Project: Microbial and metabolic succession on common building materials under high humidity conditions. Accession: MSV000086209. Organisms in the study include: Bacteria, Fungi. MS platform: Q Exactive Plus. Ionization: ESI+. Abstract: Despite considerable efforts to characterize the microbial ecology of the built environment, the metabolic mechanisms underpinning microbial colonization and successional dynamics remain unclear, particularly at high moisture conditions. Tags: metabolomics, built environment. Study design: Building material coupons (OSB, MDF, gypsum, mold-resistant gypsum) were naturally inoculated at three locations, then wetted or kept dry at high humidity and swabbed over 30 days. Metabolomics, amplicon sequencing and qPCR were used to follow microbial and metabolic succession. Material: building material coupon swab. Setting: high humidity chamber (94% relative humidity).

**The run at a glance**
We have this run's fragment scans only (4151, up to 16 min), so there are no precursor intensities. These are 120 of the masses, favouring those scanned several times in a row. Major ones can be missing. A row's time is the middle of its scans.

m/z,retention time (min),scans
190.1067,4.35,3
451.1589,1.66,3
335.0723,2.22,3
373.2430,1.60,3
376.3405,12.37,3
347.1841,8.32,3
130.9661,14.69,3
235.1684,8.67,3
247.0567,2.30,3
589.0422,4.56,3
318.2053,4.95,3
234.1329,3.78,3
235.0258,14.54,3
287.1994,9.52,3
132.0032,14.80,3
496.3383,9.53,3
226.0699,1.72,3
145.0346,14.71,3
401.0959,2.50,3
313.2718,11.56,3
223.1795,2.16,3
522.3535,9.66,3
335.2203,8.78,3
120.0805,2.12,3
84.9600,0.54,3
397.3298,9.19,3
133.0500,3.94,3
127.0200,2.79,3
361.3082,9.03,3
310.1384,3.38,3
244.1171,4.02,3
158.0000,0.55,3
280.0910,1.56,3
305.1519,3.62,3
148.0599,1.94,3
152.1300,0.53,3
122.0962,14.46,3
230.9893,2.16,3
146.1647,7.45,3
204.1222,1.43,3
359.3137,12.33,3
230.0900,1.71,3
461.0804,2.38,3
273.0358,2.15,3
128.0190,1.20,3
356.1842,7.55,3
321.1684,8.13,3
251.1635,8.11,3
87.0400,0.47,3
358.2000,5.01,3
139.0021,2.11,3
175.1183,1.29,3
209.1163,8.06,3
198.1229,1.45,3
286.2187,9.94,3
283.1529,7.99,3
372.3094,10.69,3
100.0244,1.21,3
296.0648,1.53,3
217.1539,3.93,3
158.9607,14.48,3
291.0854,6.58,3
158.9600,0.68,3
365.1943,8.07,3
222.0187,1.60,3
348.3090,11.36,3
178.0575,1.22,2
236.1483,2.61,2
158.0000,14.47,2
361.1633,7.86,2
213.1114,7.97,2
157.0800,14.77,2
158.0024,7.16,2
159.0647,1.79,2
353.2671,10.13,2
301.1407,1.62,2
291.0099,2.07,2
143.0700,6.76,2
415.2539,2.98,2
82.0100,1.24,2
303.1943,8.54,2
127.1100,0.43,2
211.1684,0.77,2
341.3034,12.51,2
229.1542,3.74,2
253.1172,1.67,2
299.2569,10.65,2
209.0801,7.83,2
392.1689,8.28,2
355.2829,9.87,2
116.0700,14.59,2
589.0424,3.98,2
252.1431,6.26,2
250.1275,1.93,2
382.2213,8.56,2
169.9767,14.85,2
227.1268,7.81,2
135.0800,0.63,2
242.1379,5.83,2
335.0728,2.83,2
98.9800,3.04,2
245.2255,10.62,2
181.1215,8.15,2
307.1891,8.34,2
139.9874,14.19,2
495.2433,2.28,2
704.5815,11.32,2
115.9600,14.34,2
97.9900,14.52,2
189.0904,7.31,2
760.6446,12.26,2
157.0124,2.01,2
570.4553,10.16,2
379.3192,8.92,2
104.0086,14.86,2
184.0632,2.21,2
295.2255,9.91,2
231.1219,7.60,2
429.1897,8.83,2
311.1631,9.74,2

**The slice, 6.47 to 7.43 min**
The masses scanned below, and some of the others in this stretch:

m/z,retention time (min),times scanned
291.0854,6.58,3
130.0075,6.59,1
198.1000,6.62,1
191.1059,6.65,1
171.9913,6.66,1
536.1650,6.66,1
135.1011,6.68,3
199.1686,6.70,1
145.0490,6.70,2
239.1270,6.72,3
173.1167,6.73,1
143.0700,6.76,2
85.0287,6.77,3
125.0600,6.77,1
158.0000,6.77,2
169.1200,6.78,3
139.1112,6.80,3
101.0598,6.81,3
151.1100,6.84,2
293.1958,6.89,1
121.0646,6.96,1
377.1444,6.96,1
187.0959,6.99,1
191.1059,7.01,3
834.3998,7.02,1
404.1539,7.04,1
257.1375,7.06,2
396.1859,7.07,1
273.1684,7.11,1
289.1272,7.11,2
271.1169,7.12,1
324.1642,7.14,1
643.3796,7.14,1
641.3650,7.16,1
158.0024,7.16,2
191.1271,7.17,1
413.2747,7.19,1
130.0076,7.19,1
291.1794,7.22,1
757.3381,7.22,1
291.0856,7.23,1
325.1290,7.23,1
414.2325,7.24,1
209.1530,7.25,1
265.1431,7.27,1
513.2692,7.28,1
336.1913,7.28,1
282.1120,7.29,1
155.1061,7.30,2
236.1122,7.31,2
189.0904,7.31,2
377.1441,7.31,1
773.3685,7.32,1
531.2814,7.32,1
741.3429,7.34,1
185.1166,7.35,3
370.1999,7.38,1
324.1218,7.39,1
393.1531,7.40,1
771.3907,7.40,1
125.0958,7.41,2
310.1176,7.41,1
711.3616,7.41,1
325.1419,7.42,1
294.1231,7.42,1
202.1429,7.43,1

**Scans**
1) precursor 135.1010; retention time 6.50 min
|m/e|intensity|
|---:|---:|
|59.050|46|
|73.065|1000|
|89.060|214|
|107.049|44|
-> Composition C6H15O3+; not identified further. Class: Organooxygen compounds.
Peak assignments:
59.050: C3H7O+
73.065: C4H9O+
89.060: C4H9O2+

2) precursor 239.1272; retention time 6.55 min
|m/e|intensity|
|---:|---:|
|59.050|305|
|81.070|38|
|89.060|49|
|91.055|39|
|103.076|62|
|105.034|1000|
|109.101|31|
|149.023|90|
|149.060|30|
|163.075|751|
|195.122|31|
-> Ion C13H19O4+, likely [M+H]+ of C13H18O4; structure open.
Candidates for C13H18O4 [M+H]+, with the chance of each:
2-[2-(2-methoxyethoxy)ethoxy]-1-phenylethanone, COCCOCCOCC(=O)c1ccccc1, p=0.14
1-(2-hydroxypropoxy)propan-2-yl benzoate, CC(O)COCC(C)OC(=O)c1ccccc1, p=0.09
none of these, p=0.77
Peak assignments:
59.050: C3H7O+
89.060: C4H9O2+
103.076: C5H11O2+
105.034: C7H5O+
163.075: C10H11O2+

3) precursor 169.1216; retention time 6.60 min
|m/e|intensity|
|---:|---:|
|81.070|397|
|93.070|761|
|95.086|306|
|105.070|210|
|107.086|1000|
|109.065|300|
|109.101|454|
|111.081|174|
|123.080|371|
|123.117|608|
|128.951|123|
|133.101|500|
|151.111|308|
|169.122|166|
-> Ion C10H17O2+, likely [M+H]+ of C10H16O2; structure open.
Peak assignments:
81.070: C6H9+
93.070: C7H9+
95.086: C7H11+
105.070: C8H9+
107.086: C8H11+
109.065: C7H9O+
109.101: C8H13+
111.081: C7H11O+
123.080: C8H11O+
123.117: C9H15+
133.101: C10H13+
151.111: C10H15O+
169.122: precursor

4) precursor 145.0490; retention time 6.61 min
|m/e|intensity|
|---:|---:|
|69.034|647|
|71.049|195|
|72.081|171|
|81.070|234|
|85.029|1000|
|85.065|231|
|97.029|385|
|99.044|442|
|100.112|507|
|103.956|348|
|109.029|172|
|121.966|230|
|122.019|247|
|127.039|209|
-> Composition C6H9O4+; not identified further.
Peak assignments:
69.034: C4H5O+
71.049: C4H7O+
85.029: C4H5O2+
97.029: C5H5O2+
99.044: C5H7O2+
109.029: C6H5O2+
127.039: C6H7O3+

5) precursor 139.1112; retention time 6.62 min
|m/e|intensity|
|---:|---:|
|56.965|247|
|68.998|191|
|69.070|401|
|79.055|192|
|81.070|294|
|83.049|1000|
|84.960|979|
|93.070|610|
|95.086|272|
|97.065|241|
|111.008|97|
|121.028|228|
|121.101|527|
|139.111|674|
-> Composition C9H15O+; not identified further.
Candidates for C9H14O [M+H]+, with the chance of each:
Trans,cis-2,6-Nonadienal, CCC=CCCC=CC=O, p=0.14
7-methyloct-6-en-1-yn-3-ol, C#CC(O)CCC=C(C)C, p=0.05
CC(C)C1C=CC(=O)CC1, p=0.05
none of these, p=0.76
Peak assignments:
69.070: C5H9+
79.055: C6H7+
81.070: C6H9+
83.049: C5H7O+
93.070: C7H9+
95.086: C7H11+
97.065: C6H9O+
121.101: C9H13+
139.111: precursor

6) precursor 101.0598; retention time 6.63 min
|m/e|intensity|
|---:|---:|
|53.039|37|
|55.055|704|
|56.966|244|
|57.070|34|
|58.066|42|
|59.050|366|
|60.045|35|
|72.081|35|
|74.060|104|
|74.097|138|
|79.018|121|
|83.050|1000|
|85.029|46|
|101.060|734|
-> Ion C5H9O2+, likely [M+H]+ of C5H8O2; structure open.
Candidates for C5H8O2 [M+H]+, with the chance of each:
Acetylacetone, CC(=O)CC(C)=O, p=0.19
4-Oxopentanal, CC(=O)CCC=O, p=0.10
Glutaraldehyde, O=CCCCC=O, p=0.09
none of these, p=0.62
Peak assignments:
55.055: C4H7+
59.050: C3H7O+
83.050: C5H7O+
85.029: C4H5O2+
101.060: precursor

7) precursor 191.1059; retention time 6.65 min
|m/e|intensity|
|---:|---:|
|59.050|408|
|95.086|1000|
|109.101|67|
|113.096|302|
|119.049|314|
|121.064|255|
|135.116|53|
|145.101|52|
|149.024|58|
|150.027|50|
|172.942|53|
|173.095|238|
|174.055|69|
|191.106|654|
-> Composition C12H15O2+; not identified further.
Peak assignments:
59.050: C3H7O+
95.086: C7H11+
109.101: C8H13+
119.049: C8H7O+
121.064: C8H9O+
135.116: C10H15+
145.101: C11H13+
173.095: C12H13O+
191.106: precursor

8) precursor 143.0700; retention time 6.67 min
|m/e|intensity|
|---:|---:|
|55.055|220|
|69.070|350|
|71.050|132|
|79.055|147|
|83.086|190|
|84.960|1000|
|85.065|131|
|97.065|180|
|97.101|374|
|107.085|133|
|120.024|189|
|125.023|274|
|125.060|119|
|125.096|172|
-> Ion C7H11O3+, likely [M+H]+ of C7H10O3; structure open. Much of the strong signal is not assigned to this ion.

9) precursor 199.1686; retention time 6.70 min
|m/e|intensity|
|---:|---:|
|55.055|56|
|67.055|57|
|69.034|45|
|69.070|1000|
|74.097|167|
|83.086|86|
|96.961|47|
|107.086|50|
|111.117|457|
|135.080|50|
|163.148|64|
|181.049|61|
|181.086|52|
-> Composition C12H23O2+; not identified further.
Peak assignments:
55.055: C4H7+
67.055: C5H7+
69.034: C4H5O+
69.070: C5H9+
83.086: C6H11+
107.086: C8H11+
111.117: C8H15+
163.148: C12H19+

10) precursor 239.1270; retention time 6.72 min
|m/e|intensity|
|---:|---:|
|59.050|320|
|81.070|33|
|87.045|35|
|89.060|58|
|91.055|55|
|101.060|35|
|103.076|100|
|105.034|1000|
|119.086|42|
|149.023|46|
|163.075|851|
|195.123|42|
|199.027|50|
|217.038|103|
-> Ion C13H19O4+, likely [M+H]+ of C13H18O4; structure open.
Candidates for C13H18O4 [M+H]+, with the chance of each:
2-[2-(2-methoxyethoxy)ethoxy]-1-phenylethanone, COCCOCCOCC(=O)c1ccccc1, p=0.14
1-(2-hydroxypropoxy)propan-2-yl benzoate, CC(O)COCC(C)OC(=O)c1ccccc1, p=0.09
none of these, p=0.77
Peak assignments:
59.050: C3H7O+
89.060: C4H9O2+
91.055: C7H7+
103.076: C5H11O2+
105.034: C7H5O+
119.086: C9H11+
163.075: C10H11O2+

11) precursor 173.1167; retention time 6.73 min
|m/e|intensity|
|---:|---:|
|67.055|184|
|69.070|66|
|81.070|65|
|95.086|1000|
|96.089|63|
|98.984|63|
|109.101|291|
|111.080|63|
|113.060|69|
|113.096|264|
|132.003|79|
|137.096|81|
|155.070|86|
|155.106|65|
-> Ion C9H17O3+, likely [M+H]+ of C9H16O3; structure open.
Peak assignments:
67.055: C5H7+
69.070: C5H9+
81.070: C6H9+
95.086: C7H11+
109.101: C8H13+
111.080: C7H11O+
113.060: C6H9O2+
113.096: C7H13O+
137.096: C9H13O+
155.106: C9H15O2+

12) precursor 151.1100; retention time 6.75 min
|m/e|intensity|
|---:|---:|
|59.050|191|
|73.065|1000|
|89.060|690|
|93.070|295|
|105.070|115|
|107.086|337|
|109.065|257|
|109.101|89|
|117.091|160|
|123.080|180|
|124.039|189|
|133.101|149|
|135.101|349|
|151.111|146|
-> Composition C10H15O+; not identified further.
Peak assignments:
59.050: C3H7O+
73.065: C4H9O+
93.070: C7H9+
105.070: C8H9+
107.086: C8H11+
109.065: C7H9O+
109.101: C8H13+
123.080: C8H11O+
133.101: C10H13+
151.111: precursor

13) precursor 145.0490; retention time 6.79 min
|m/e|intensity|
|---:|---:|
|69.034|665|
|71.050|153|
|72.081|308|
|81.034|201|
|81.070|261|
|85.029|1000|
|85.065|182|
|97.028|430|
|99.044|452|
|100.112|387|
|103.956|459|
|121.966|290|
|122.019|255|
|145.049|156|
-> Composition C6H9O4+; not identified further.
Peak assignments:
69.034: C4H5O+
71.050: C4H7O+
81.034: C5H5O+
85.029: C4H5O2+
97.028: C5H5O2+
99.044: C5H7O2+
145.049: precursor

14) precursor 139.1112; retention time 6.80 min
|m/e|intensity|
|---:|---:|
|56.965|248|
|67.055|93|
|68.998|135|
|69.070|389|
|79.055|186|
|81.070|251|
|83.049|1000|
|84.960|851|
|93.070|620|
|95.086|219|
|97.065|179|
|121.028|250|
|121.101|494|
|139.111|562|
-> Composition C9H15O+; not identified further.
Candidates for C9H14O [M+H]+, with the chance of each:
Trans,cis-2,6-Nonadienal, CCC=CCCC=CC=O, p=0.14
7-methyloct-6-en-1-yn-3-ol, C#CC(O)CCC=C(C)C, p=0.05
CC(C)C1C=CC(=O)CC1, p=0.05
none of these, p=0.76
Peak assignments:
67.055: C5H7+
69.070: C5H9+
79.055: C6H7+
81.070: C6H9+
83.049: C5H7O+
93.070: C7H9+
95.086: C7H11+
97.065: C6H9O+
121.101: C9H13+
139.111: precursor

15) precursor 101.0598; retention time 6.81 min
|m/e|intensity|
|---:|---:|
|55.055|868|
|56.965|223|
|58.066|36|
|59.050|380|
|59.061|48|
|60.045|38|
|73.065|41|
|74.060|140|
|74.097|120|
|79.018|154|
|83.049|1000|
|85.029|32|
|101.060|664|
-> Ion C5H9O2+, likely [M+H]+ of C5H8O2; structure open.
Candidates for C5H8O2 [M+H]+, with the chance of each:
Acetylacetone, CC(=O)CC(C)=O, p=0.35
4-Oxopentanal, CC(=O)CCC=O, p=0.10
Glutaraldehyde, O=CCCCC=O, p=0.09
none of these, p=0.46
Peak assignments:
55.055: C4H7+
59.050: C3H7O+
73.065: C4H9O+
83.049: C5H7O+
101.060: precursor

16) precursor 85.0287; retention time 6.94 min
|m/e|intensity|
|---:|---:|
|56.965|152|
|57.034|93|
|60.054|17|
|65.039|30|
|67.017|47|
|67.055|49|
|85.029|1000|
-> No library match. No confident formula. Losses from the precursor: CO to 57.034. Fragments with one fitting formula: 57.034 C3H5O+.

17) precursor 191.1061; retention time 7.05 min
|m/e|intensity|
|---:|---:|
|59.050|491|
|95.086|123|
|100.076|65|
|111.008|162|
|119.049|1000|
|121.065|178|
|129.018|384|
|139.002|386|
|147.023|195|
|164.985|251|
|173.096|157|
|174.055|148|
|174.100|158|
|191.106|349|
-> Ion C12H15O2+, likely [M+H]+ of C12H14O2; structure open.
Peak assignments:
59.050: C3H7O+
95.086: C7H11+
119.049: C8H7O+
121.065: C8H9O+
173.096: C12H13O+
191.106: precursor

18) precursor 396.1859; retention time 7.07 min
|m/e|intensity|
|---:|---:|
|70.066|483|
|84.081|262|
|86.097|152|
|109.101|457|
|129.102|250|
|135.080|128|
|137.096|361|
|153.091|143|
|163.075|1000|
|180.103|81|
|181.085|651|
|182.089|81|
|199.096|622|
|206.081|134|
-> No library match. No confident formula. Fragments with one fitting formula: 137.096 C9H13O+, 109.101 C8H13+, 86.097 C5H12N+, 84.081 C5H10N+, 70.066 C4H8N+. Often a marker: 86.097 (leucine or isoleucine immonium), 84.081 (lysine or pipecolate immonium), 70.066 (proline immonium); isomers are possible.

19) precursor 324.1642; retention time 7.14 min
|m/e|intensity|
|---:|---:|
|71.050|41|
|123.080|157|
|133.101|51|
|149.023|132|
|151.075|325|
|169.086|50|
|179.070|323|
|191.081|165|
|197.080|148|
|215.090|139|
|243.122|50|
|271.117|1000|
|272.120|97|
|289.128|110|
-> A weak lead: MG 10:2;O4, C13H22O8, [M+NH4]+.
Peak assignments:
71.050: C4H7O+
123.080: C8H11O+
133.101: C10H13+
149.023: C8H5O3+
151.075: C9H11O2+
169.086: C9H13O3+
179.070: C10H11O3+
197.080: C10H13O4+
243.122: C12H19O5+
271.117: C13H19O6+
289.128: C13H21O7+

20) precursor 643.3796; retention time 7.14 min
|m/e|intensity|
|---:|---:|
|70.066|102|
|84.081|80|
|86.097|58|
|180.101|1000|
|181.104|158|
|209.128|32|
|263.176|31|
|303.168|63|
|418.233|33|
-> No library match. No confident formula. Fragments with one fitting formula: 86.097 C5H12N+, 84.081 C5H10N+, 70.066 C4H8N+.

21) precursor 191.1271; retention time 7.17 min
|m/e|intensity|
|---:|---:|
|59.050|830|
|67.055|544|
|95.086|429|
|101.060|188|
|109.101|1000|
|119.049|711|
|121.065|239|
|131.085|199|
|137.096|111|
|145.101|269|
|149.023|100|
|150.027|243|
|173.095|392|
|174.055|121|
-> Composition C9H19O4+; not identified further.
Peak assignments:
59.050: C3H7O+
67.055: C5H7+
95.086: C7H11+
101.060: C5H9O2+
109.101: C8H13+
121.065: C8H9O+
137.096: C9H13O+

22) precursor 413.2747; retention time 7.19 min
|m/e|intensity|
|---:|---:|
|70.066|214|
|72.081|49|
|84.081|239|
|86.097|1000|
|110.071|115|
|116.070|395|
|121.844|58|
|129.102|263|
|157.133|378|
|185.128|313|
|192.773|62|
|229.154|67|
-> Tentatively CCC(C)C(N)C(=O)NC(CC(C)C)C(=O)NC(C)C(=O)N1CCCC1C(=O)O or a related isomer (C20H36N4O5, [M+H]+). Class: Polypeptides.
Peak assignments:
70.066: C4H8N+
72.081: C4H10N+
84.081: C5H10N+
86.097: C5H12N+
110.071: C5H8N3+
116.070: C5H10NO2+
129.102: C6H13N2O+
157.133: C8H17N2O+
185.128: C9H17N2O2+
229.154: C11H21N2O3+

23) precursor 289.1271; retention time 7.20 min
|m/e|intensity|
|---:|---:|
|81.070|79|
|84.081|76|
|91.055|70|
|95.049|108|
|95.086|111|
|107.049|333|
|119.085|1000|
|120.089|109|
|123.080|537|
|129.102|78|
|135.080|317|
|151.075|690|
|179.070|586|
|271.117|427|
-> Comes out with scan 19, and together they fit one molecule, C13H22O8, as [M+NH4]+ there and [M+H-H2O]+ here. The ion is then C13H21O7+.
Peak assignments:
81.070: C6H9+
91.055: C7H7+
95.049: C6H7O+
95.086: C7H11+
107.049: C7H7O+
119.085: C9H11+
123.080: C8H11O+
135.080: C9H11O+
151.075: C9H11O2+
179.070: C10H11O3+
271.117: C13H19O6+

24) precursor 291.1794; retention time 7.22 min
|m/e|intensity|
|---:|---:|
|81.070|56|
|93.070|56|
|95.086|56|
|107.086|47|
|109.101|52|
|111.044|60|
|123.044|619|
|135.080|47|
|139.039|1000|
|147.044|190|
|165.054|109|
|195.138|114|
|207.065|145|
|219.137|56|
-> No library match. No confident formula. Fragments with one fitting formula: 109.101 C8H13+, 95.086 C7H11+, 93.070 C7H9+, 81.070 C6H9+.

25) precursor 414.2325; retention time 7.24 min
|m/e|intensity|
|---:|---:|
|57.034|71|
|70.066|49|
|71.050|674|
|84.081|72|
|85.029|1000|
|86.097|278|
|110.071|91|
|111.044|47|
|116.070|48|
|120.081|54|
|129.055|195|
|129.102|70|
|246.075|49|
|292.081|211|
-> Composition C17H36NO10+; not identified further.
Peak assignments:
57.034: C3H5O+
71.050: C4H7O+
85.029: C4H5O2+
111.044: C6H7O2+
129.055: C6H9O3+

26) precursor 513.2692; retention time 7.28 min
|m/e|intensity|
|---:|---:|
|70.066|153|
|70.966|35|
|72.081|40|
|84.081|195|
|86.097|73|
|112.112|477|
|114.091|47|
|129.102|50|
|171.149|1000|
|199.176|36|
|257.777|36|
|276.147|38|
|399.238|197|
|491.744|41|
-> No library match. Tentative formulas, best first: C27H37N4O6+ 0.12. Fragments with one fitting formula: 112.112 C7H14N+, 86.097 C5H12N+, 84.081 C5H10N+, 70.066 C4H8N+. Often a marker: 84.081 (lysine or pipecolate immonium), 70.066 (proline immonium); isomers are possible.

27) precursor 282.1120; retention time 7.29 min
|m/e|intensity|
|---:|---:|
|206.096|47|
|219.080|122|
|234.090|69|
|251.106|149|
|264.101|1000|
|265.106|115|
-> Ion C17H16NO3+, likely [M+H]+ of C17H15NO3; structure open.
Candidates for C17H15NO3 [M+H]+, with the chance of each:
Noroliveroline, OC1c2ccccc2-c2c3c(cc4c2C1NCC4)OCO3, p=0.22
ON1CCc2cc3c(c4c2C1Cc1ccccc1-4)OCO3 (in silico), p=0.07
CC1(O)c2ccccc2C2NC(=O)OC2c2ccccc21, p=0.06
OC(c1ccccc1)C1NC=Cc2cc3c(cc21)OCO3 (in silico), p=0.03
none of these, p=0.62
Peak assignments:
206.096: C15H12N+
219.080: C16H11O+
234.090: C16H12NO+
264.101: C17H14NO2+

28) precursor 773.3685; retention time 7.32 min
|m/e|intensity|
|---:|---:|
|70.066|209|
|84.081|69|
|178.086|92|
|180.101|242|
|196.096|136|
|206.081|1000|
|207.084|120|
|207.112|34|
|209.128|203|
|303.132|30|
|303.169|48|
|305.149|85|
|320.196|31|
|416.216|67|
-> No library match. No confident formula. Fragments with one fitting formula: 84.081 C5H10N+, 70.066 C4H8N+. Often a marker: 70.066 (proline immonium); isomers are possible.

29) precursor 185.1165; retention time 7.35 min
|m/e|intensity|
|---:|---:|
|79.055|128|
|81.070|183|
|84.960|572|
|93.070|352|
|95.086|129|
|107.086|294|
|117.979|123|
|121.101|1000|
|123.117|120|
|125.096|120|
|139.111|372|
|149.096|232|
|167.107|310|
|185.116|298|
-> Ion C10H17O3+, likely [M+H]+ of C10H16O3; structure open.
Peak assignments:
79.055: C6H7+
81.070: C6H9+
93.070: C7H9+
95.086: C7H11+
107.086: C8H11+
121.101: C9H13+
123.117: C9H15+
125.096: C8H13O+
139.111: C9H15O+
149.096: C10H13O+
167.107: C10H15O2+
185.116: precursor

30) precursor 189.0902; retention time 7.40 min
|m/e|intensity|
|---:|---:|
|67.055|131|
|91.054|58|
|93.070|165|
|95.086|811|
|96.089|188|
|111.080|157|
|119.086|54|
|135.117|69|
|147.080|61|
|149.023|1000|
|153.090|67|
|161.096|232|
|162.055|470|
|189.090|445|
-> Composition C12H13O2+; not identified further.

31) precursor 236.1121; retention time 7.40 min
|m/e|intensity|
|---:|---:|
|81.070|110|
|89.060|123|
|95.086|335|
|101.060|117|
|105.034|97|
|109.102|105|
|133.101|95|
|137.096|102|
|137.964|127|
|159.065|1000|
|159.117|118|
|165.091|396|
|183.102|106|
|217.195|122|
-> Best ion formula, uncertain: C9H18NO6+.
Peak assignments:
81.070: C6H9+
89.060: C4H9O2+
95.086: C7H11+
101.060: C5H9O2+
105.034: C7H5O+
109.102: C8H13+
159.065: C7H11O4+

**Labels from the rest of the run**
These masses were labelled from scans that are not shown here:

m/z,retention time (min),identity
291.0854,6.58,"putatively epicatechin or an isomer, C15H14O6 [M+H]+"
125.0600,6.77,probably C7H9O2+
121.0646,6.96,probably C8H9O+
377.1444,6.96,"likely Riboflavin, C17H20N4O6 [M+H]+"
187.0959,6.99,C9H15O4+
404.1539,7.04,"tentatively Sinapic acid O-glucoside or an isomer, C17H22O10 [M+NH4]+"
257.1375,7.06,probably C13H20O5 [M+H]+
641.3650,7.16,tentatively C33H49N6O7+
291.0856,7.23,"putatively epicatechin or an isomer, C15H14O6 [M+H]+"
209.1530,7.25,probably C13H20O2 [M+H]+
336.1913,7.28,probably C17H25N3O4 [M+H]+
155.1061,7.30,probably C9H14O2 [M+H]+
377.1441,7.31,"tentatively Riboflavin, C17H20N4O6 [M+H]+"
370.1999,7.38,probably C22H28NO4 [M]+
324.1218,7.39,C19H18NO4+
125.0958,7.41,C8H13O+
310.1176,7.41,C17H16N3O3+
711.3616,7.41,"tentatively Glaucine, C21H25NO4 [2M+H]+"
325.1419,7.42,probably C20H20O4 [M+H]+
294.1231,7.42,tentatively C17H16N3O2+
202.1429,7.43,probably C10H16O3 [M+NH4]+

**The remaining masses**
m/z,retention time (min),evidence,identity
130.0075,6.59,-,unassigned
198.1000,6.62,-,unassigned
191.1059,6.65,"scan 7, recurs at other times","C12H15O2+ (perhaps background, or a peak's tail)"
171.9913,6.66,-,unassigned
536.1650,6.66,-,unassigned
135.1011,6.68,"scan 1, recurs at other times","C6H15O3+ (perhaps background, or a peak's tail)"
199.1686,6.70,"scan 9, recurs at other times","C12H23O2+ (perhaps background, or a peak's tail)"
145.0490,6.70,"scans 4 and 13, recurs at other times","C6H9O4+ (perhaps background, or a peak's tail)"
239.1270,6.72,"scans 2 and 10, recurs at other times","probably C13H18O4 [M+H]+ (perhaps background, or a peak's tail)"
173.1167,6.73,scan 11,probably C9H16O3 [M+H]+
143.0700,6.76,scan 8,probably C7H10O3 [M+H]+ (the spectrum may be mixed)
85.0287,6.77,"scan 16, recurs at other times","unassigned (perhaps background, or a peak's tail)"
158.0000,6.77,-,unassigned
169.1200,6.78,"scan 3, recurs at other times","probably C10H16O2 [M+H]+ (perhaps background, or a peak's tail)"
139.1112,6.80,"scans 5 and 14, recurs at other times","C9H15O+ (perhaps background, or a peak's tail)"
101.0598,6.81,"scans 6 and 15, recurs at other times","probably C5H8O2 [M+H]+ (perhaps background, or a peak's tail)"
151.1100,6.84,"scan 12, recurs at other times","C10H15O+ (perhaps background, or a peak's tail)"
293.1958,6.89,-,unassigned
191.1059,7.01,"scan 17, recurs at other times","probably C12H14O2 [M+H]+ (perhaps background, or a peak's tail)"
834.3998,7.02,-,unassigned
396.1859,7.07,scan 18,unassigned
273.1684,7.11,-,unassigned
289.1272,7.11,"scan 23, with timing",probably [M+H-H2O]+ of the molecule that gives 324.1642 (tentatively MG 10:2;O4)
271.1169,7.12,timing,probably [M+H-2H2O]+ of the molecule that gives 324.1642 (tentatively MG 10:2;O4)
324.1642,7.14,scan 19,"tentatively MG 10:2;O4, C13H22O8 [M+NH4]+"
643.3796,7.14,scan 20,unassigned
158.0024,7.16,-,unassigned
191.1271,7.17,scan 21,C9H19O4+
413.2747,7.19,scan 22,"tentatively CCC(C)C(N)C(=O)NC(CC(C)C)C(=O)NC(C)C(=O)N1CCCC1C(=O)O or an isomer, C20H36N4O5 [M+H]+"
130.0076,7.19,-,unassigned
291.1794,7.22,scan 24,unassigned
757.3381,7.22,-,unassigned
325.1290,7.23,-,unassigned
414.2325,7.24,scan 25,C17H36NO10+
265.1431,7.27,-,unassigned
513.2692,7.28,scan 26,unassigned
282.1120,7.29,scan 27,probably C17H15NO3 [M+H]+
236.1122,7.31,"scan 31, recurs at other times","tentatively C9H18NO6+ (perhaps background, or a peak's tail)"
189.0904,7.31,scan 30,probably C12H13O2+
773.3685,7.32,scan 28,unassigned
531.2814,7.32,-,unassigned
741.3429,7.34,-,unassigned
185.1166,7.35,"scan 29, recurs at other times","probably C10H16O3 [M+H]+ (perhaps background, or a peak's tail)"
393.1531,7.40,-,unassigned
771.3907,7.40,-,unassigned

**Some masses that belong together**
- At 7.14 min, 3 masses probably come from one molecule, tentatively MG 10:2;O4 (C13H22O8): 324.1642 [M+NH4]+, 289.1272 [M+H-H2O]+ and 271.1169 [M+H-2H2O]+.